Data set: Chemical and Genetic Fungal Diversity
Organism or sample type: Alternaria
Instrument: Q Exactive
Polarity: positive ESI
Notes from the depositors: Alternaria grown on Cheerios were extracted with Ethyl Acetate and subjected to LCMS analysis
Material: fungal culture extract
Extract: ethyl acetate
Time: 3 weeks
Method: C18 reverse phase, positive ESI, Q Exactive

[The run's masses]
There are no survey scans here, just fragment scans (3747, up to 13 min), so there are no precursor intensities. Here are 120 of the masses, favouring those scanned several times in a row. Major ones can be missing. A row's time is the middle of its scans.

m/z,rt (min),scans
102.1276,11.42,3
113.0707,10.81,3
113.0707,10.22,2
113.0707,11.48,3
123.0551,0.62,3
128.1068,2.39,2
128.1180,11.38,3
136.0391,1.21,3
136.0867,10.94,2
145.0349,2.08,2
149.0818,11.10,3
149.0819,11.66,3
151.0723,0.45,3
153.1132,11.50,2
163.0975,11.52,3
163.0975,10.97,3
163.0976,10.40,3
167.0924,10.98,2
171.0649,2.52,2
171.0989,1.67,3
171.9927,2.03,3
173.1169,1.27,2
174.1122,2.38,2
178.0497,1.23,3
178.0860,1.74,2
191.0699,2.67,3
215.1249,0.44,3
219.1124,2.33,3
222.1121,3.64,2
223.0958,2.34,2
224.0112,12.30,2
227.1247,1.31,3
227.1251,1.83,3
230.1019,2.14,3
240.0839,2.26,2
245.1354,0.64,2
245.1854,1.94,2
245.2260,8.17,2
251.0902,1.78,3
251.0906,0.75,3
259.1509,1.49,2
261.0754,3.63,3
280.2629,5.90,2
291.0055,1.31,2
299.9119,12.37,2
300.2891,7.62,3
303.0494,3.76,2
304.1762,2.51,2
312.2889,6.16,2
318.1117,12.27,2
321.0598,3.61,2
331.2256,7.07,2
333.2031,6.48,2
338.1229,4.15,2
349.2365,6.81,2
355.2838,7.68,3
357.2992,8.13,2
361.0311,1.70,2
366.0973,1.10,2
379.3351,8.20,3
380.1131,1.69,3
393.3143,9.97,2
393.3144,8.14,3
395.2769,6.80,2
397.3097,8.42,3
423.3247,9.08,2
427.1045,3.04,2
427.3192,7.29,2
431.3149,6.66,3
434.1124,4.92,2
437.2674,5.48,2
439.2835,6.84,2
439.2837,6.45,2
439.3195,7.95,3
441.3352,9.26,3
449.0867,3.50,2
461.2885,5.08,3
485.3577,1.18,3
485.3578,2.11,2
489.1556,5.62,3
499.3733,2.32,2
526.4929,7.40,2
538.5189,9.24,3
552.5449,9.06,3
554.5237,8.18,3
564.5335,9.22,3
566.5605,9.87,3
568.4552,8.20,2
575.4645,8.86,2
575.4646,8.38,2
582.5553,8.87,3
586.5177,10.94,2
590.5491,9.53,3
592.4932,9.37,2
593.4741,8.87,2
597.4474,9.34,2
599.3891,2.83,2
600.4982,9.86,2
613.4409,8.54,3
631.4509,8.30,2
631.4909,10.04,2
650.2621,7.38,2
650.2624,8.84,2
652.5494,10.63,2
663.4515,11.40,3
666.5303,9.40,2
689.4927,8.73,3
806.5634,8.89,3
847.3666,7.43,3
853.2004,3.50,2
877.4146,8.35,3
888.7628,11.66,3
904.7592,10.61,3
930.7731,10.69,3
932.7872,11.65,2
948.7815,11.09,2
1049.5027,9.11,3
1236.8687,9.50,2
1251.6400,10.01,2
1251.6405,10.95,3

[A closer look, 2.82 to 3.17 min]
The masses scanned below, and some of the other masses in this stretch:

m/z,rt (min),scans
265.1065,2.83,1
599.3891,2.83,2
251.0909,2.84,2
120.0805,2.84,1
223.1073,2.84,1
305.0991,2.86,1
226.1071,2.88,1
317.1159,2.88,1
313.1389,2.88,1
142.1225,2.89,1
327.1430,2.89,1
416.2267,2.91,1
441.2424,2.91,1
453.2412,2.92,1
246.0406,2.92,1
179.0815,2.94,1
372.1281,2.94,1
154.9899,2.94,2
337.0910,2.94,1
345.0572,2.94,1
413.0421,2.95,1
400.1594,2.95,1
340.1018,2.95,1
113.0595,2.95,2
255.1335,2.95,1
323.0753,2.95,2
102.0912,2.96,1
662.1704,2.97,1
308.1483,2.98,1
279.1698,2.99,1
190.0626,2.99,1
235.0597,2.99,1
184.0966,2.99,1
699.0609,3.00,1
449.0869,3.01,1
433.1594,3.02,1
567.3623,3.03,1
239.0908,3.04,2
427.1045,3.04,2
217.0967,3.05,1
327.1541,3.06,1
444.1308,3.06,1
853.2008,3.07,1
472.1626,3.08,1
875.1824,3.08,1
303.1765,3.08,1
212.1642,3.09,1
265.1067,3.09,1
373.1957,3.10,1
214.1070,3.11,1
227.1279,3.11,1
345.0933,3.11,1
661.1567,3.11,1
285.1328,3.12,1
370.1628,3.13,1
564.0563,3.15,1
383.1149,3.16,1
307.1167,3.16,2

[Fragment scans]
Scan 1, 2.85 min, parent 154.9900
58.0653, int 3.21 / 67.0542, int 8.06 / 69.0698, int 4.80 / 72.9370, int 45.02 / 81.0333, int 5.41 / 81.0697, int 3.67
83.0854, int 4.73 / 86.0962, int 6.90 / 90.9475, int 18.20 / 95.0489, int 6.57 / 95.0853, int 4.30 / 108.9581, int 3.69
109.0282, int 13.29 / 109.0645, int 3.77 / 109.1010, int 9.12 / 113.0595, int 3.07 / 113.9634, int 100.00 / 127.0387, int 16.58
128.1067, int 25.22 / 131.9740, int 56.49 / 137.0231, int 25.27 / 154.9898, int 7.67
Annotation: Likely iron adduct ion: FeC4H7N2O+.

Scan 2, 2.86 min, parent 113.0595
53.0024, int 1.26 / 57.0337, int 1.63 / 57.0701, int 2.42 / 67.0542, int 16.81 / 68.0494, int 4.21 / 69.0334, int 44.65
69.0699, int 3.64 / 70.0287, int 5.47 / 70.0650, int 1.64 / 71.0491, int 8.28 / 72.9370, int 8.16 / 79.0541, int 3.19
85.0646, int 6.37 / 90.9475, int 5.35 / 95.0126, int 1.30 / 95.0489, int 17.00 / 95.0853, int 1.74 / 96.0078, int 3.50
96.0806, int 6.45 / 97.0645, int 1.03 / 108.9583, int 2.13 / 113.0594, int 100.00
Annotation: Ion formula C6H9O2+; adduct and structure open.
Peak assignments: 57.0701: C4H9+ (loss of C2O2) | 67.0542: C5H7+ (loss of CH2O2) | 69.0334: C4H5O+ (loss of C2H4O) | 69.0699: C5H9+ (loss of CO2) | 71.0491: C4H7O+ (loss of C2H2O) | 85.0646: C5H9O+ (loss of CO) | 95.0489: C6H7O+ (loss of H2O) | 113.0594: precursor
Candidates for C6H10O3 [M+H-H2O]+, with the chance of each: (Hydroxyethyl)methacrylate, C=C(C)C(=O)OCCO, p=0.14 | not listed, p=0.86

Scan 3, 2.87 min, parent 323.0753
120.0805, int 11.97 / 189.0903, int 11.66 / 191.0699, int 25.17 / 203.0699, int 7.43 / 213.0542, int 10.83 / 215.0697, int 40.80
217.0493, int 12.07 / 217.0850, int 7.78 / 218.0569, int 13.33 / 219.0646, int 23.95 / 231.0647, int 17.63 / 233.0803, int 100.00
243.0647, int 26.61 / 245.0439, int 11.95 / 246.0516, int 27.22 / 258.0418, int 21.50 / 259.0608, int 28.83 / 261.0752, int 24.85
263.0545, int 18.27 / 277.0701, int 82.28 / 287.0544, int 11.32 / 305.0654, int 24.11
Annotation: Formula C15H14O8 ([M+H]+), rings plus double bonds: 9. No structure assigned.
Peak assignments: 189.0903: C12H13O2+ | 191.0699: C11H11O3+ | 203.0699: C12H11O3+ | 213.0542: C13H9O3+ | 215.0697: C13H11O3+ | 217.0493: C12H9O4+ | 217.0850: C13H13O3+ | 218.0569: C12H10O4+• | 219.0646: C12H11O4+ | 231.0647: C13H11O4+ (loss of C2H4O4) | 233.0803: C13H13O4+ (loss of C2H2O4) | 243.0647: C14H11O4+ (loss of CH4O4) | 245.0439: C13H9O5+ (loss of C2H6O3) | 246.0516: C13H10O5+• | 261.0752: C14H13O5+ (loss of CH2O3) | 263.0545: C13H11O6+ (loss of C2H4O2) | 277.0701: C14H13O6+ (loss of CH2O2) | 287.0544: C15H11O6+ (loss of 2 H2O) | 305.0654: C15H13O7+ (loss of H2O)

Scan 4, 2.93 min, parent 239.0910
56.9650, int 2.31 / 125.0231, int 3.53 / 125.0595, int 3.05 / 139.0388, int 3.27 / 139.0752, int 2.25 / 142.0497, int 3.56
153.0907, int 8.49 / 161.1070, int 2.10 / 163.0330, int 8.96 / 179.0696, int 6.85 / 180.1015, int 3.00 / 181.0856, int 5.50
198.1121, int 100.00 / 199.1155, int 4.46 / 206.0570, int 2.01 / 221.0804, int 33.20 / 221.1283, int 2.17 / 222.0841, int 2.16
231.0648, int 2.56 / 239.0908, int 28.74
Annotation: Ion C12H15O5+, likely [M+H]+ of C12H14O5; structure open. Some main peaks are unassigned, so the spectrum may be mixed.

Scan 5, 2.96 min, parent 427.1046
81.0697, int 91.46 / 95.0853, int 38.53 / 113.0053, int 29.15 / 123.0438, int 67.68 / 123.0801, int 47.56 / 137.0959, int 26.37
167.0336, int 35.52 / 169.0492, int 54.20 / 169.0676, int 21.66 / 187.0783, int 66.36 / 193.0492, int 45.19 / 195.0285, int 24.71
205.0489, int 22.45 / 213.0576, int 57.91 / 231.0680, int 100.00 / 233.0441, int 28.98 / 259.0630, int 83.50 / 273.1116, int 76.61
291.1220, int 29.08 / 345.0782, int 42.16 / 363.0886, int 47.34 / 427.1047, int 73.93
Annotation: Ion C19H23O9S+, likely [M+H]+ of C19H22O9S; structure open.
Peak assignments: 81.0697: C6H9+ | 95.0853: C7H11+ | 113.0053: C5H5OS+ | 123.0438: C7H7O2+ | 123.0801: C8H11O+ | 137.0959: C9H13O+ | 167.0336: C8H7O4+ | 169.0492: C8H9O4+ | 169.0676: C9H13OS+ | 187.0783: C9H15O2S+ | 193.0492: C10H9O4+ | 195.0285: C9H7O5+ | 205.0489: C11H9O4+ | 213.0576: C10H13O3S+ | 231.0680: C10H15O4S+ | 233.0441: C12H9O5+ | 259.0630: C11H15O5S+ | 273.1116: C16H17O4+ | 291.1220: C16H19O5+ | 345.0782: C18H17O5S+ | 363.0886: C18H19O6S+ (loss of CH2O2 + H2O) | 427.1047: precursor
Candidates for C19H22O9S [M+H]+, with the chance of each: Cyclosulfoxicurvularin, CC1CCCC2C(C(=O)c3c(O)cc(O)cc3CC(=O)O1)C(O)(C(=O)O)C[S+]2[O-], p=0.15 | not listed, p=0.85

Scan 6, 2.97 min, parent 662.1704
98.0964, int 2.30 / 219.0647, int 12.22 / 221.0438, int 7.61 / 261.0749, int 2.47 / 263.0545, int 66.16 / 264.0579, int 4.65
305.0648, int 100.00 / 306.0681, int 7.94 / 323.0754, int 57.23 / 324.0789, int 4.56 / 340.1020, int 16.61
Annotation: Appears at about the same time as scan 3, and together they fit one molecule, C15H14O8, as [M+H]+ there and [2M+NH4]+ here. The ion is then C30H32NO16+.
Peak assignments: 219.0647: C12H11O4+ | 221.0438: C11H9O5+ | 263.0545: C13H11O6+ | 305.0648: C15H13O7+ | 323.0754: C15H15O8+ | 340.1020: C15H18NO8+

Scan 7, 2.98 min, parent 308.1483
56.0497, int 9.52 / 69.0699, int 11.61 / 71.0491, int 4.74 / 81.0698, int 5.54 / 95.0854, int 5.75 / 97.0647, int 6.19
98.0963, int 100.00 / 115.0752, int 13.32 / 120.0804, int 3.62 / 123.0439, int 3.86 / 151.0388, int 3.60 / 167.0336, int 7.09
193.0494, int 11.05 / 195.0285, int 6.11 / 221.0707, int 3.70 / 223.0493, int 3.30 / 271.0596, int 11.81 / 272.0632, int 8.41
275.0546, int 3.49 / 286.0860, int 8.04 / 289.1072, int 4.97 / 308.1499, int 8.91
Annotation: Ion formula probably C16H22NO5+.
Peak assignments: 56.0497: C3H6N+ | 69.0699: C5H9+ | 71.0491: C4H7O+ | 81.0698: C6H9+ | 95.0854: C7H11+ | 97.0647: C6H9O+ | 98.0963: C6H12N+ | 115.0752: C6H11O2+ | 167.0336: C8H7O4+ | 193.0494: C10H9O4+ | 195.0285: C9H7O5+ | 308.1499: precursor

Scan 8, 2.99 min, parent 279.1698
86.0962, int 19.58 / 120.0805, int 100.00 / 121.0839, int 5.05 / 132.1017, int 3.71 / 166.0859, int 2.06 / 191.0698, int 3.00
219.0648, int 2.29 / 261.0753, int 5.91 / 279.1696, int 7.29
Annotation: Tentatively H-Phe-Leu-OH, CC(C)CC(NC(=O)C(N)Cc1ccccc1)C(=O)O or a related isomer (C15H22N2O3, [M+H]+). Class: Carboxylic acids and derivatives.
Peak assignments: 86.0962: C5H12N+ | 120.0805: C8H10N+ | 279.1696: precursor

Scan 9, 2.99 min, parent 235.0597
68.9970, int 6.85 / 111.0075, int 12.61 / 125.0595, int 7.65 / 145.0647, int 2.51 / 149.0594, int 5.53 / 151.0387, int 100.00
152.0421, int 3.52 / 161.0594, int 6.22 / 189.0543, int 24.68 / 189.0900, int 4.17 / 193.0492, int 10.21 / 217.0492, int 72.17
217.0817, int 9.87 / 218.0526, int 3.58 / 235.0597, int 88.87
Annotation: Ion C12H11O5+, likely [M+H]+ of C12H10O5; structure open.
Peak assignments: 68.9970: C3HO2+ | 111.0075: C5H3O3+ | 149.0594: C9H9O2+ (loss of C3H2O3) | 151.0387: C8H7O3+ (loss of C4H4O2) | 161.0594: C10H9O2+ (loss of C2H2O3) | 189.0543: C11H9O3+ (loss of CH2O2) | 193.0492: C10H9O4+ (loss of C2H2O) | 217.0492: C12H9O4+ (loss of H2O) | 235.0597: precursor
Candidates for C12H10O5 [M+H]+, with the chance of each: 6-(2,4-dihydroxy-6-methylphenyl)-4-hydroxypyran-2-one, Cc1cc(O)cc(O)c1-c1cc(O)cc(=O)o1, p=0.21 | 3-acetyl-4,7-dihydroxy-5-methylchromen-2-one, CC(=O)c1c(O)c2c(C)cc(O)cc2oc1=O, p=0.12 | 6-[(3,5-dihydroxyphenyl)methyl]-4-hydroxypyran-2-one, O=c1cc(O)cc(Cc2cc(O)cc(O)c2)o1, p=0.03 | not listed, p=0.64

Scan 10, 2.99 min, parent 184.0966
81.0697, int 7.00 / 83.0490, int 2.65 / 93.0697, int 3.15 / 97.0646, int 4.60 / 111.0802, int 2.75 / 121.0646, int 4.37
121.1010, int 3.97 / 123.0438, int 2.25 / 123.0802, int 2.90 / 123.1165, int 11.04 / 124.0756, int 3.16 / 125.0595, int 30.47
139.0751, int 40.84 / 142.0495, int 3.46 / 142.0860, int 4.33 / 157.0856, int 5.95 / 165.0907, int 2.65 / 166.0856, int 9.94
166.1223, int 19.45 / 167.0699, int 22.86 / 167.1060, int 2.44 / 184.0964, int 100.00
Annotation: Ion C9H14NO3+, likely [M+H]+ of C9H13NO3; structure open.
Peak assignments: 81.0697: C6H9+ | 83.0490: C5H7O+ | 93.0697: C7H9+ (loss of C2H5NO3) | 97.0646: C6H9O+ (loss of C3H5NO2) | 111.0802: C7H11O+ (loss of C2H3NO2) | 121.0646: C8H9O+ (loss of CH5NO2) | 123.0438: C7H7O2+ (loss of C2H7NO) | 123.0802: C8H11O+ (loss of CH3NO2) | 124.0756: C7H10NO+ (loss of C2H4O2) | 125.0595: C7H9O2+ (loss of C2H5NO) | 139.0751: C8H11O2+ (loss of CH3NO) | 142.0495: C6H8NO3+ (loss of C3H6) | 142.0860: C7H12NO2+ (loss of C2H2O) | 157.0856: C8H13O3+ (loss of HCN) | 166.0856: C9H12NO2+ (loss of H2O) | 167.0699: C9H11O3+ (loss of NH3) | 184.0964: precursor
Candidates for C9H13NO3 [M+H]+, with the chance of each: 3-Aipta, CC(=O)C1=C(O)C(C(C)C)NC1=O, p=0.20 | not listed, p=0.80

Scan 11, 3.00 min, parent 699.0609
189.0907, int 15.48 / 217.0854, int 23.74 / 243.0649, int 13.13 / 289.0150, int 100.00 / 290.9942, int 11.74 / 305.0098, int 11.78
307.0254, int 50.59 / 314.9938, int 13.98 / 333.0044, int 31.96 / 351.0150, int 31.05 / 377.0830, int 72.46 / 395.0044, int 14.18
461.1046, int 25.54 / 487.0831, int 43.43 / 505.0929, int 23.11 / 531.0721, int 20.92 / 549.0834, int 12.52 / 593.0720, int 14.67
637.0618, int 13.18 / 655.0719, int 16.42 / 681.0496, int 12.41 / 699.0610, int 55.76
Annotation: Mass differences fit H2O to 681.0496, CO2 to 655.0719.

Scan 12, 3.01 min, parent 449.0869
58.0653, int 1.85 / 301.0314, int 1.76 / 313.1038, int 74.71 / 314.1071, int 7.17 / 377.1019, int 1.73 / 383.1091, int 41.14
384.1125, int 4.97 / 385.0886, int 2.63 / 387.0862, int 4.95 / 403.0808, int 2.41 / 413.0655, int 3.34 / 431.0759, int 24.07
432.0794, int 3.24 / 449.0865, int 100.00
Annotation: Appears at about the same time as scan 5, and together they fit one molecule, C19H22O9S, as [M+H]+ there and [M+Na]+ here. [M+Na]+ of C19H22O9S; best candidate, uncertain: Cyclosulfoxicurvularin, CC1CCCC2C(C(=O)c3c(O)cc(O)cc3CC(=O)O1)C(O)(C(=O)O)C[S+]2[O-].
Peak assignments: 313.1038: C16H18NaO5+ | 383.1091: C19H20NaO7+ (loss of H2O2S) | 387.0862: C18H20NaO6S+ (loss of CH2O3) | 431.0759: C19H20NaO8S+ (loss of H2O) | 449.0865: precursor
Candidates for C19H22O9S [M+Na]+, with the chance of each: Cyclosulfoxicurvularin, CC1CCCC2C(C(=O)c3c(O)cc(O)cc3CC(=O)O1)C(O)(C(=O)O)C[S+]2[O-], p=0.65 | CC1CCCC(S(=O)CC(=O)C(=O)O)CC(=O)c2c(O)cc(O)cc2CC(=O)O1 (in silico), p=0.03 | not listed, p=0.32

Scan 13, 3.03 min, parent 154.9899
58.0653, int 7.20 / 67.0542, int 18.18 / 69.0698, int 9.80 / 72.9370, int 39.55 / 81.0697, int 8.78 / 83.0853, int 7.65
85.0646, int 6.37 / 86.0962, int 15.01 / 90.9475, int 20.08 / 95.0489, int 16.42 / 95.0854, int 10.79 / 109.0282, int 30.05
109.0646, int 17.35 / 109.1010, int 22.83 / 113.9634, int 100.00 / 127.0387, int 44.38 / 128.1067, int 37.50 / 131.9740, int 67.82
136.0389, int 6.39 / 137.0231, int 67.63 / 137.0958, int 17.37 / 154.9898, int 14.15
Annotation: Likely iron adduct ion: FeC4H7N2O+.

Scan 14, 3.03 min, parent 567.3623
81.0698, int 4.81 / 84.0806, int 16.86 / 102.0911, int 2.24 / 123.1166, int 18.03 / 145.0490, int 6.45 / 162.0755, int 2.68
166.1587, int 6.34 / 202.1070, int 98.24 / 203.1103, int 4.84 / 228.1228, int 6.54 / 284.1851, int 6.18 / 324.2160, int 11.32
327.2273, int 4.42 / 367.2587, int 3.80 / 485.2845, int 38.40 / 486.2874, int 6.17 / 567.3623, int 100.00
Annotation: Ion C30H51N2O8+, likely [M+H]+ of C30H50N2O8; structure open.
Peak assignments: 81.0698: C6H9+ | 84.0806: C5H10N+ | 123.1166: C9H15+ | 145.0490: C6H9O4+ | 166.1587: C11H20N+ | 202.1070: C9H16NO4+ | 228.1228: C11H18NO4+ | 284.1851: C15H26NO4+ | 324.2160: C18H30NO4+ | 327.2273: C17H31N2O4+ | 485.2845: C24H41N2O8+ (loss of C6H10) | 567.3623: precursor

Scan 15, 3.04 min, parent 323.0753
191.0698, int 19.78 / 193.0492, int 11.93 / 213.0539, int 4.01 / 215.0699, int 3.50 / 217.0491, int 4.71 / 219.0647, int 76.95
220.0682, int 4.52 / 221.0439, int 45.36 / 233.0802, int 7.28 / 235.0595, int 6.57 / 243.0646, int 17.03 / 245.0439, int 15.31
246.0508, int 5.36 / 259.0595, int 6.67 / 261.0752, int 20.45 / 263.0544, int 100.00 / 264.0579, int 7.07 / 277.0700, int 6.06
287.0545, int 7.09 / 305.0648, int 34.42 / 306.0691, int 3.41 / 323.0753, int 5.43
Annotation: Ion C15H15O8+, likely [M+H]+ of C15H14O8; structure open.
Peak assignments: 191.0698: C11H11O3+ | 193.0492: C10H9O4+ | 213.0539: C13H9O3+ | 217.0491: C12H9O4+ | 219.0647: C12H11O4+ | 221.0439: C11H9O5+ | 233.0802: C13H13O4+ (loss of C2H2O4) | 235.0595: C12H11O5+ (loss of C3H4O3) | 243.0646: C14H11O4+ (loss of CH4O4) | 245.0439: C13H9O5+ (loss of C2H6O3) | 259.0595: C14H11O5+ (loss of CH2O2 + H2O) | 261.0752: C14H13O5+ (loss of CH2O3) | 263.0544: C13H11O6+ (loss of C2H4O2) | 277.0700: C14H13O6+ (loss of CH2O2) | 287.0545: C15H11O6+ (loss of 2 H2O) | 305.0648: C15H13O7+ (loss of H2O) | 323.0753: precursor
Candidates for C15H14O8 [M+H]+, with the chance of each: COc1cc(O)c(C(=O)O)c(C2=CC(=O)OC2(C)CC(=O)O)c1, p=0.16 | COc1cc(O)c2c(c1)C1(CC(=O)OC1(C)CC(=O)O)OC2=O, p=0.04 | COc1cc(O)c2c(c1)C1(CC(=O)O)OC(=O)CC1(C)OC2=O, p=0.04 | not listed, p=0.76

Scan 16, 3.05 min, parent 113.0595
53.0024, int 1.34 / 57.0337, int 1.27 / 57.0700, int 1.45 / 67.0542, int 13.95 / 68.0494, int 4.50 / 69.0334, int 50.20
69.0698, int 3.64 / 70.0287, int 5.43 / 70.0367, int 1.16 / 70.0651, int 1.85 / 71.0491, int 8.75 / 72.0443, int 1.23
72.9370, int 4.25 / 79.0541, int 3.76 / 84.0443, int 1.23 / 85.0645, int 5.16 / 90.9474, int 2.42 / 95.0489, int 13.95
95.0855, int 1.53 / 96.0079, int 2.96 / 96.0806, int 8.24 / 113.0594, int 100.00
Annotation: Ion formula C6H9O2+; adduct and structure open. May be an in-source fragment.
Peak assignments: 67.0542: C5H7+ (loss of CH2O2) | 69.0334: C4H5O+ (loss of C2H4O) | 69.0698: C5H9+ (loss of CO2) | 71.0491: C4H7O+ (loss of C2H2O) | 85.0645: C5H9O+ (loss of CO) | 95.0489: C6H7O+ (loss of H2O) | 113.0594: precursor

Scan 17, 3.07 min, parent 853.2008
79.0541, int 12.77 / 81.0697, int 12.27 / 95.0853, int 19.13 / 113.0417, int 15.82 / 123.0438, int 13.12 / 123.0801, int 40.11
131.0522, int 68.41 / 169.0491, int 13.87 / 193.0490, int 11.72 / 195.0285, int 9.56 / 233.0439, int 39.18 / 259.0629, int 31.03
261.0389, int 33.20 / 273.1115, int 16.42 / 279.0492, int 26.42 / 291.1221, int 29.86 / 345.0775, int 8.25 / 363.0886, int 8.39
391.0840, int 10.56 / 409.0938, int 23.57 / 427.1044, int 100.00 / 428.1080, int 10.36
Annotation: Appears at about the same time as scan 12, and together they fit one molecule, C19H22O9S, as [M+Na]+ there and [2M+H]+ here. That would make the ion C38H45O18S2+.
Peak assignments: 79.0541: C6H7+ | 81.0697: C6H9+ | 95.0853: C7H11+ | 113.0417: C6H9S+ | 123.0438: C7H7O2+ | 123.0801: C8H11O+ | 131.0522: C6H11OS+ | 169.0491: C8H9O4+ | 193.0490: C10H9O4+ | 233.0439: C12H9O5+ | 259.0629: C11H15O5S+ | 273.1115: C16H17O4+ | 279.0492: C13H11O7+ | 345.0775: C18H17O5S+ | 363.0886: C18H19O6S+ | 391.0840: C19H19O7S+ | 409.0938: C19H21O8S+ | 427.1044: C19H23O9S+

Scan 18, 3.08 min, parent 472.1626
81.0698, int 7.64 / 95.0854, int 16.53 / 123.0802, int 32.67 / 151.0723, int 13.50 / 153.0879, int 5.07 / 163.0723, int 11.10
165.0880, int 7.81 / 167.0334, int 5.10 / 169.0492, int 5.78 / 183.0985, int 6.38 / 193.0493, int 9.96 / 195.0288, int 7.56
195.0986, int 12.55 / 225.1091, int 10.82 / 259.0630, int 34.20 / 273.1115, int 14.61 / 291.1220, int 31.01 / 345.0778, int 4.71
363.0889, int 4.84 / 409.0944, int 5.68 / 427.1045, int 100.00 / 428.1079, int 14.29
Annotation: Mass differences fit C2H7N to 427.1045. Fragments with one fitting formula: 169.0492 C8H9O4+, 123.0802 C8H11O+, 95.0854 C7H11+, 81.0698 C6H9+.

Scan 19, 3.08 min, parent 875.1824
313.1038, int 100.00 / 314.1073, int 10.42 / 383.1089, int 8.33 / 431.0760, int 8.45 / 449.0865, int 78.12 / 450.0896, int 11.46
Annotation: Elutes with scan 12, and together they fit one molecule, C19H22O9S, as [M+Na]+ there and [2M+Na]+ here. So this ion is probably C38H44NaO18S2+.

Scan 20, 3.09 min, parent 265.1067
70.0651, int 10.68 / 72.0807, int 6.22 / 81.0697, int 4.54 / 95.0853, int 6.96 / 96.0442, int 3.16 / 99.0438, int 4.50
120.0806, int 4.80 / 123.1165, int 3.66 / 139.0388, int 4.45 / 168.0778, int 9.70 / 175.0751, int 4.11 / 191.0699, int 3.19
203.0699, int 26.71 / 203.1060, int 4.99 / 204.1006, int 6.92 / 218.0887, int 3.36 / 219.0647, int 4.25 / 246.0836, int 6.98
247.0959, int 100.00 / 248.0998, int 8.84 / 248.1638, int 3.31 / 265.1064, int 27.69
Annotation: Ion C14H17O5+; neutral C14H16O5, RDBE 7; structure open.
Peak assignments: 81.0697: C6H9+ | 95.0853: C7H11+ | 99.0438: C5H7O2+ | 139.0388: C7H7O3+ | 175.0751: C11H11O2+ (loss of C3H6O3) | 203.0699: C12H11O3+ (loss of C2H6O2) | 203.1060: C13H15O2+ (loss of CH2O3) | 219.0647: C12H11O4+ (loss of C2H6O) | 247.0959: C14H15O4+ (loss of H2O) | 265.1064: precursor

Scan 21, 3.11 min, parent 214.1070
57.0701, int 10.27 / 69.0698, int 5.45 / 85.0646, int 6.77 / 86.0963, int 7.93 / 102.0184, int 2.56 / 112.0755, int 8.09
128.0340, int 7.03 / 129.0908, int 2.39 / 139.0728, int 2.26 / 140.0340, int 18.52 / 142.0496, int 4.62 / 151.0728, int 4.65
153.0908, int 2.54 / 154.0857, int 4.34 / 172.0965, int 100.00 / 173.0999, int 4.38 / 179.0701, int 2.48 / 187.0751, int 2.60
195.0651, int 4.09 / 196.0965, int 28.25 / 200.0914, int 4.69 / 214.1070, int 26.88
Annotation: Ion C10H16NO4+, likely [M+H]+ of C10H15NO4; structure open.
Peak assignments: 57.0701: C4H9+ | 69.0698: C5H9+ | 85.0646: C5H9O+ | 86.0963: C5H12N+ | 112.0755: C6H10NO+ | 128.0340: C5H6NO3+ (loss of C5H10O) | 140.0340: C6H6NO3+ (loss of C4H10O) | 142.0496: C6H8NO3+ (loss of C4H8O) | 154.0857: C8H12NO2+ (loss of C2H4O2) | 172.0965: C8H14NO3+ (loss of C2H2O) | 196.0965: C10H14NO3+ (loss of H2O) | 200.0914: C9H14NO4+ (loss of CH2) | 214.1070: precursor

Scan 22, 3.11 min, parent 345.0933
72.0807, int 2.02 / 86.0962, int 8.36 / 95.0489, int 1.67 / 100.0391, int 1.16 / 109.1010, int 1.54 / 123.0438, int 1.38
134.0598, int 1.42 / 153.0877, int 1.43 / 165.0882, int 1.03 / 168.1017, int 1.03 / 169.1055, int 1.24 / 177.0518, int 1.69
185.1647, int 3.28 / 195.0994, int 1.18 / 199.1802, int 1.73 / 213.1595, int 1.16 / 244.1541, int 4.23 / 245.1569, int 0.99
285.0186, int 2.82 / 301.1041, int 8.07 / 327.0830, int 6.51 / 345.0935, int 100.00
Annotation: Mass differences fit H2O to 327.0830, CO2 to 301.1041. Fragments with one fitting formula: 123.0438 C7H7O2+, 109.1010 C8H13+, 100.0391 C4H6NO2+, 95.0489 C6H7O+, 86.0962 C5H12N+, 72.0807 C4H10N+.

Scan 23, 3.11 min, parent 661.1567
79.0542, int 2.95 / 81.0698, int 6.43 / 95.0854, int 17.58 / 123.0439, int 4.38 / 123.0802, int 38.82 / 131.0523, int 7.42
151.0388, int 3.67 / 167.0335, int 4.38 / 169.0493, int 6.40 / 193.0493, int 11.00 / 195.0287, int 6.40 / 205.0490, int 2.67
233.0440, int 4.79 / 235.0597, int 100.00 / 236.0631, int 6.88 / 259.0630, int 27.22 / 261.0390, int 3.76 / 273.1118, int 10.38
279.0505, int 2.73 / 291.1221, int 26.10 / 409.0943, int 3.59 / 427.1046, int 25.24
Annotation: Fragments with one fitting formula: 169.0493 C8H9O4+, 123.0802 C8H11O+, 95.0854 C7H11+, 81.0698 C6H9+. Formula candidates: C22H33N2O21+ 0.17; C31H33O14S+ 0.10.

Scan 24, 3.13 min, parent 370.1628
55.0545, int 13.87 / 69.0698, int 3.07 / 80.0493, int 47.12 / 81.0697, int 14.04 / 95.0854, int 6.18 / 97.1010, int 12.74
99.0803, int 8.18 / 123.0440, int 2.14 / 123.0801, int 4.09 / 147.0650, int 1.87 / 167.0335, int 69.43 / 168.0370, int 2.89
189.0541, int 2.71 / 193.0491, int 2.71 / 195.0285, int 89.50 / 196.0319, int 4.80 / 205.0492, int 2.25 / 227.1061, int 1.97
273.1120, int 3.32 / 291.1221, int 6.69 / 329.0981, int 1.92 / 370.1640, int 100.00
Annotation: Fragments with one fitting formula: 99.0803 C6H11O+, 97.1010 C7H13+, 95.0854 C7H11+, 81.0697 C6H9+, 80.0493 C5H6N+, 55.0545 C4H7+. Formula candidates: C21H24NO5+ 0.22.

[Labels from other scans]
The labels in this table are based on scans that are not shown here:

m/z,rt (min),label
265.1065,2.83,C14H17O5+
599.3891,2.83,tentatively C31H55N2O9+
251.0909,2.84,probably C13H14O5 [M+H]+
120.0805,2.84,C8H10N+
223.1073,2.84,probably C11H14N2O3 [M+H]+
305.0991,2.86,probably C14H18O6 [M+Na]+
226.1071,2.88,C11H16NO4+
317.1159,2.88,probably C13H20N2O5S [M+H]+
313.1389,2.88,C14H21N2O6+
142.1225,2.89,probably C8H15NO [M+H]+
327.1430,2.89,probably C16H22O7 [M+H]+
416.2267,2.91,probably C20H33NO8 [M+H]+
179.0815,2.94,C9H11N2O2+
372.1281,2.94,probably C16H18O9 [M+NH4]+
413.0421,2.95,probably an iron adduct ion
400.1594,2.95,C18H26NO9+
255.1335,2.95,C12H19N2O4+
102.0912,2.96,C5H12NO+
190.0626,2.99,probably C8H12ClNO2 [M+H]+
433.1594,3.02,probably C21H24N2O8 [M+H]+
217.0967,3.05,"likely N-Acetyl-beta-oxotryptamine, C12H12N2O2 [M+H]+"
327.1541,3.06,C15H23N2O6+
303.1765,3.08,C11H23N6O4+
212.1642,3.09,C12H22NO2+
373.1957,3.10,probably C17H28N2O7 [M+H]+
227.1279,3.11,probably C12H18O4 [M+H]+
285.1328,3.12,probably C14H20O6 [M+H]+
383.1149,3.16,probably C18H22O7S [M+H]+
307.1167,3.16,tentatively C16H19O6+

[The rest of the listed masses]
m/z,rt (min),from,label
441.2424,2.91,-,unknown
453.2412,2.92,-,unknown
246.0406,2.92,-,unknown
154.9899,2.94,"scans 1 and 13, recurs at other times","probably an iron adduct ion (perhaps background, or a peak's tail)"
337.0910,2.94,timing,probably [M+H-H2O]+ of the molecule that gives 372.1281 (C16H18O9)
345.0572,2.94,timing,probably [M+Na]+ of the molecule that gives 323.0753 (C15H14O8)
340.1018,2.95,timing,probably [M+NH4]+ of the molecule that gives 323.0753 (C15H14O8)
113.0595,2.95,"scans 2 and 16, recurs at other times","C6H9O2+ (perhaps background, or a peak's tail)"
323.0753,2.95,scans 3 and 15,probably C15H14O8 [M+H]+
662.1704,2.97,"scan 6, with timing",probably [2M+NH4]+ of the molecule that gives 323.0753 (C15H14O8)
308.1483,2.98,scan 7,tentatively C16H22NO5+
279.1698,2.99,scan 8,"tentatively H-Phe-Leu-OH or an isomer, C15H22N2O3 [M+H]+"
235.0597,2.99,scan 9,probably C12H10O5 [M+H]+
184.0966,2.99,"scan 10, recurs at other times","probably C9H13NO3 [M+H]+ (perhaps background, or a peak's tail)"
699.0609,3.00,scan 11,unknown
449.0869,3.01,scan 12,"tentatively Cyclosulfoxicurvularin, C19H22O9S [M+Na]+"
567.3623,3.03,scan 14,probably C30H50N2O8 [M+H]+
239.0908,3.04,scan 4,probably C12H14O5 [M+H]+ (the spectrum may be mixed)
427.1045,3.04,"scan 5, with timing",probably [M+H]+ of the molecule that gives 449.0869 (tentatively Cyclosulfoxicurvularin)
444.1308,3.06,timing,probably [M+NH4]+ of the molecule that gives 449.0869 (tentatively Cyclosulfoxicurvularin)
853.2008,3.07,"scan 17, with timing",probably [2M+H]+ of the molecule that gives 449.0869 (tentatively Cyclosulfoxicurvularin)
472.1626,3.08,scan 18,unknown
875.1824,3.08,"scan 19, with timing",probably [2M+Na]+ of the molecule that gives 449.0869 (tentatively Cyclosulfoxicurvularin)
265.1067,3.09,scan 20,C14H17O5+
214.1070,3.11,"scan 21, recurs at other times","probably C10H15NO4 [M+H]+ (perhaps background, or a peak's tail)"
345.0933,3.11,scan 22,unknown
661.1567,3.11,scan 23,unknown
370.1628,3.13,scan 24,unknown
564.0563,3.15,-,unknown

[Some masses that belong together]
- At 2.94 min, 2 masses probably come from one molecule, C16H18O9: 372.1281 [M+NH4]+ and 337.0910 [M+H-H2O]+.
- At 2.95 min, 4 masses probably come from one molecule, C15H14O8: 323.0753 [M+H]+, 345.0572 [M+Na]+, 340.1018 [M+NH4]+ and 662.1704 [2M+NH4]+.
- At 3.01 min, 5 masses probably come from one molecule, tentatively Cyclosulfoxicurvularin (C19H22O9S): 449.0869 [M+Na]+, 427.1045 [M+H]+, 444.1308 [M+NH4]+, 853.2008 [2M+H]+ and 875.1824 [2M+Na]+.